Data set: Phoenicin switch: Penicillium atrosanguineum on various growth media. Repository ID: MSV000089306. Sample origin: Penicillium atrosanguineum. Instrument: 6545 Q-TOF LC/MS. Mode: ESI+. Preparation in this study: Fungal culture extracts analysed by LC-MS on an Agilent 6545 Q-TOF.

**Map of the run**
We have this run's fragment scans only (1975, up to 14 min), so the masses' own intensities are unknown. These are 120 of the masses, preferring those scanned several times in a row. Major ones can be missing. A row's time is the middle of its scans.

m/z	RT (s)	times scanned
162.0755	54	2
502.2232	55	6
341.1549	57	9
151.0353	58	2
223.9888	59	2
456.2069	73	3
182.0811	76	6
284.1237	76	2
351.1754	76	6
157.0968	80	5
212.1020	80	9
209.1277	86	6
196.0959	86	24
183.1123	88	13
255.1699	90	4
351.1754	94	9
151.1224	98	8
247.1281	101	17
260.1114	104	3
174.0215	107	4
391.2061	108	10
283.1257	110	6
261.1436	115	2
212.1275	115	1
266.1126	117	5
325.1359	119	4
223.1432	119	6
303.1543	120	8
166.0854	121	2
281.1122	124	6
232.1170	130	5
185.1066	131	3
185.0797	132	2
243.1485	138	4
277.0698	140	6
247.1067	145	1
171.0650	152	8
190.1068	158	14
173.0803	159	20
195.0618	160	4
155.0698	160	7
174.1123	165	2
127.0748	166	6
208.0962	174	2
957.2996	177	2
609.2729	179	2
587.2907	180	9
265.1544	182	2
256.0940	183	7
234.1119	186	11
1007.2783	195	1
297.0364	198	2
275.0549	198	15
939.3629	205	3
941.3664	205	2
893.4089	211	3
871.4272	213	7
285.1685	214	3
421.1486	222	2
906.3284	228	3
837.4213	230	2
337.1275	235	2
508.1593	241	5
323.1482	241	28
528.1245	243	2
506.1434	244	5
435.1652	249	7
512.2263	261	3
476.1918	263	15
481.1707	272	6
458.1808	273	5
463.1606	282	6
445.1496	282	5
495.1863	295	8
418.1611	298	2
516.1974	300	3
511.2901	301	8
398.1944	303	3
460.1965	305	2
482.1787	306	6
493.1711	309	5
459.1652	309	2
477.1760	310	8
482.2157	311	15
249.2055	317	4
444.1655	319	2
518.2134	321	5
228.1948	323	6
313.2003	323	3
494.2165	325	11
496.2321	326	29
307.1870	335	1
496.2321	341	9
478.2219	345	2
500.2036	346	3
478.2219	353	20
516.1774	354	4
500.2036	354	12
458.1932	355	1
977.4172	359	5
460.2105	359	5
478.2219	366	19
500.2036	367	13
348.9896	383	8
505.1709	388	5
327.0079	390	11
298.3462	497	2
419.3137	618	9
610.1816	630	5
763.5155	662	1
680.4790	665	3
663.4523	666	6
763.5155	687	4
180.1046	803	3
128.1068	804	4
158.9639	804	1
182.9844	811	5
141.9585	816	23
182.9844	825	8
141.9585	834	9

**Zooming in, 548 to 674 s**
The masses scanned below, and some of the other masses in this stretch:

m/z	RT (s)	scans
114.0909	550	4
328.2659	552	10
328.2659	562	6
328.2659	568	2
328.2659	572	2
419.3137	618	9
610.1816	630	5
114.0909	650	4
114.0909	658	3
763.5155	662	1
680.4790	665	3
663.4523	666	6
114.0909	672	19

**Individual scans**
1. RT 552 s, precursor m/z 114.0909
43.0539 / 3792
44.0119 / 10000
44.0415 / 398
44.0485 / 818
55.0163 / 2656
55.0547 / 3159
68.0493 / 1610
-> The ion is C6H12NO+.

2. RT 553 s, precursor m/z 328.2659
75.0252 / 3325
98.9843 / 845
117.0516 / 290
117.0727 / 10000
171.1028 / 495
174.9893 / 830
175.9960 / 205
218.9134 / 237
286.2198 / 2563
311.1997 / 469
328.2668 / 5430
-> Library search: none. Formula candidates: C19H38NOS+ 0.29. Losses from the precursor: C3H6 to 286.2198.

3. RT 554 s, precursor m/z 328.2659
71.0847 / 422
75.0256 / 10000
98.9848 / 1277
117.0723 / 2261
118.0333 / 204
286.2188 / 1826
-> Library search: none. Formula candidates: C19H38NOS+ 0.22. Losses from the precursor: C3H6 to 286.2188.

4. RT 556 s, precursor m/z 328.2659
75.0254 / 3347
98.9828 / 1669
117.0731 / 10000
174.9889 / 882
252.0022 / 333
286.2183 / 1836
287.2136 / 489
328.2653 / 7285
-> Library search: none. Formula candidates: C19H38NOS+ 0.22. Losses from the precursor: C3H6 to 286.2183.

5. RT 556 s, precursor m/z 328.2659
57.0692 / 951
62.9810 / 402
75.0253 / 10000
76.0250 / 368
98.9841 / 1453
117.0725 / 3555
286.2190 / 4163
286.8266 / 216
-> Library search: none. Formula candidates: C19H38NOS+ 0.31. Losses from the precursor: C3H6 to 286.2190. Low-mass fragments fit 57.0692 C4H9+.

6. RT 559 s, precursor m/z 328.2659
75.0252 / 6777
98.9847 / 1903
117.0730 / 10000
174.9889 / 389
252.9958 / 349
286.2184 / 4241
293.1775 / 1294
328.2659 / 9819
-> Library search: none. Formula candidates: C19H38NOS+ 0.22. Losses from the precursor: C3H6 to 286.2184.

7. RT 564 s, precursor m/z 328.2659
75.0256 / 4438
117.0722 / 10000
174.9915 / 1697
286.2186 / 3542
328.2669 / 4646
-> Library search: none. Formula candidates: C19H38NOS+ 0.22. Losses from the precursor: C3H6 to 286.2186.

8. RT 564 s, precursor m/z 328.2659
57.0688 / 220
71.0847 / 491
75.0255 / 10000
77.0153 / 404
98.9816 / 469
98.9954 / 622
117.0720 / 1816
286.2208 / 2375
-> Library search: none. Formula candidates: C19H38NOS+ 0.18. Losses from the precursor: C3H6 to 286.2208.

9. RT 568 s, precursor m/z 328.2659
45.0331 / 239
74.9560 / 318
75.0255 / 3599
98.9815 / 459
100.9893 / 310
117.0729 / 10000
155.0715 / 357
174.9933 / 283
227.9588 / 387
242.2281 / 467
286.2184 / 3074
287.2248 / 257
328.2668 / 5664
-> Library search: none. Formula candidates: C19H38NOS+ 0.34. Losses from the precursor: C3H6 to 286.2184.

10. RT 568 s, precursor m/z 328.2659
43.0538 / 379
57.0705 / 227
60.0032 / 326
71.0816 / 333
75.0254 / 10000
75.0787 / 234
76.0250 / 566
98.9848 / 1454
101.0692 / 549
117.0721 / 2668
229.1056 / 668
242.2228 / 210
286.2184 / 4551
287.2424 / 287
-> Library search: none. Formula candidates: C19H38NOS+ 0.25. Losses from the precursor: C3H6 to 286.2184.

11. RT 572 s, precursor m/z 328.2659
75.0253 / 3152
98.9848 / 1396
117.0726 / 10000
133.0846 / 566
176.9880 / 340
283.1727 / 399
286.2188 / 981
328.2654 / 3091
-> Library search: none. Formula candidates: C19H38NOS+ 0.25.

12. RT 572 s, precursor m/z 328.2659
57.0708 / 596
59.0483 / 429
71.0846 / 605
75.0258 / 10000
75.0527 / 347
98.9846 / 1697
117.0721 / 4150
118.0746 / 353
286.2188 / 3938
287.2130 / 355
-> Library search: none. Formula candidates: C19H38NOS+ 0.32. Losses from the precursor: C3H6 to 286.2188. Low-mass fragments fit 71.0846 C5H11+, 57.0708 C4H9+.

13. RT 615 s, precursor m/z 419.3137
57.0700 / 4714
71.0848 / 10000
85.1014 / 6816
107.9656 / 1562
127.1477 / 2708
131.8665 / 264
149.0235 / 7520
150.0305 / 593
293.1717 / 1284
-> C26H43O4+; most likely C26H42O4 as [M+H]+. No structure assigned. Confidence 0.96. Class: Benzene and substituted derivatives.
Peak assignments:
- 149.0235 C8H5O3+
- 127.1477 C9H19+
- 85.1014 C6H13+
- 71.0848 C5H11+
- 57.0700 C4H9+

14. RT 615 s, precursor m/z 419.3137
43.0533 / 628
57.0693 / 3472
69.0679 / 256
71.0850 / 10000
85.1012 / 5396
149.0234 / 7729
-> C26H43O4+; most likely C26H42O4 as [M+H]+. No structure assigned. Confidence 0.98. Class: Benzene and substituted derivatives.
Peak assignments:
- 149.0234 C8H5O3+
- 85.1012 C6H13+
- 71.0850 C5H11+
- 57.0693 C4H9+
- 43.0533 C3H7+

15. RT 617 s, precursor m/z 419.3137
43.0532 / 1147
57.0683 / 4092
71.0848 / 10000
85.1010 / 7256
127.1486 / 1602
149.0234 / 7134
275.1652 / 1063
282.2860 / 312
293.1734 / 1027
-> C26H43O4+; most likely C26H42O4 as [M+H]+. No structure assigned. Confidence 0.96. Class: Benzene and substituted derivatives.
Peak assignments:
- 293.1734 C17H25O4+
- 275.1652 C17H23O3+
- 149.0234 C8H5O3+
- 127.1486 C9H19+
- 85.1010 C6H13+
- 71.0848 C5H11+
- 43.0532 C3H7+

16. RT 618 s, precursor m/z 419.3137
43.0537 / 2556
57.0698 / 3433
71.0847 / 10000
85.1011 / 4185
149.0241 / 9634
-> C26H43O4+; most likely C26H42O4 as [M+H]+. No structure assigned. Confidence 0.97.
Peak assignments:
- 85.1011 C6H13+
- 71.0847 C5H11+
- 57.0698 C4H9+
- 43.0537 C3H7+

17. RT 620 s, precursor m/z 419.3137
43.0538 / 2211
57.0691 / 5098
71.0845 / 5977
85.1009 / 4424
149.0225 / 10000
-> C26H43O4+; most likely C26H42O4 as [M+H]+. No structure assigned. Confidence 0.98. Class: Benzene and substituted derivatives.
Peak assignments:
- 149.0225 C8H5O3+
- 85.1009 C6H13+
- 71.0845 C5H11+
- 57.0691 C4H9+
- 43.0538 C3H7+

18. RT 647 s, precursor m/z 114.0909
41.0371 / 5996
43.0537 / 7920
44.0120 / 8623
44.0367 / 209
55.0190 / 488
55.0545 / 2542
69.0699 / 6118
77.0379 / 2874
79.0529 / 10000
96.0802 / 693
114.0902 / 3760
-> The ion is C6H12NO+. A better scan would help confirm this.

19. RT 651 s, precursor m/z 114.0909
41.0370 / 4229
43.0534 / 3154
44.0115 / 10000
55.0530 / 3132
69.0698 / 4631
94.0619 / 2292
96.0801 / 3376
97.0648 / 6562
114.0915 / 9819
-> The ion is C6H12NO+.

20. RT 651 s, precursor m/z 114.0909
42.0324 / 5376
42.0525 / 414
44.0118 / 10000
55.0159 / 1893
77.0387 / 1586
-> The ion is C6H12NO+. A better scan would help confirm this.

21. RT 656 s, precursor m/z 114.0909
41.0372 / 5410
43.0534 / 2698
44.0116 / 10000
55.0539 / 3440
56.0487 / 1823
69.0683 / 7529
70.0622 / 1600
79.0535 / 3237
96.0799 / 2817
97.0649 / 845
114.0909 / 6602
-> The ion is C6H12NO+. A better scan would help confirm this.

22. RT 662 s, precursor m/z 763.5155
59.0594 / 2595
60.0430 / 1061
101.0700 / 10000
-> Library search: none. No formula scored well. Low-mass fragments fit 101.0700 C4H9N2O+, 59.0594 C2H7N2+.

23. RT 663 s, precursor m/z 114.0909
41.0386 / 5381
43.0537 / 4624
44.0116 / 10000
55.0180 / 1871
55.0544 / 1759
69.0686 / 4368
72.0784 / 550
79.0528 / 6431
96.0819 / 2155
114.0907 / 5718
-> The ion is C6H12NO+. A better scan would help confirm this.

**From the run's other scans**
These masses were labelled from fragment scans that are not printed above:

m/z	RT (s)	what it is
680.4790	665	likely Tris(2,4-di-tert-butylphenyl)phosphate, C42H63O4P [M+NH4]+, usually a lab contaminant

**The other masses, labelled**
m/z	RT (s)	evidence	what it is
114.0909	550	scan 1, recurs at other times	probably C6H12NO+ (perhaps background, or a peak's tail)
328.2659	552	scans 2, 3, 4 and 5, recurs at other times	not assigned (perhaps background, or a peak's tail)
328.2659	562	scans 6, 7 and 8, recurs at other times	not assigned (perhaps background, or a peak's tail)
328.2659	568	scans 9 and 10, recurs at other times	not assigned (perhaps background, or a peak's tail)
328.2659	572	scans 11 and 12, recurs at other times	not assigned (perhaps background, or a peak's tail)
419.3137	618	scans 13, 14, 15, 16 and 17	probably C26H42O4 [M+H]+
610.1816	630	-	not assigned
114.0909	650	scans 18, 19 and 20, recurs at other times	probably C6H12NO+ (perhaps background, or a peak's tail)
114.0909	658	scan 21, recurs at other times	probably C6H12NO+ (perhaps background, or a peak's tail)
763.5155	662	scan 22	not assigned
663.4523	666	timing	probably [M+H]+ of the molecule that gives 680.4790 (likely Tris(2,4-di-tert-butylphenyl)phosphate), usually a lab contaminant
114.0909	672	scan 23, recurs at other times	probably C6H12NO+ (perhaps background, or a peak's tail)

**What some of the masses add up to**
- At 665 s, 2 masses probably come from one molecule, likely Tris(2,4-di-tert-butylphenyl)phosphate (C42H63O4P), usually a lab contaminant: 680.4790 [M+NH4]+ and 663.4523 [M+H]+.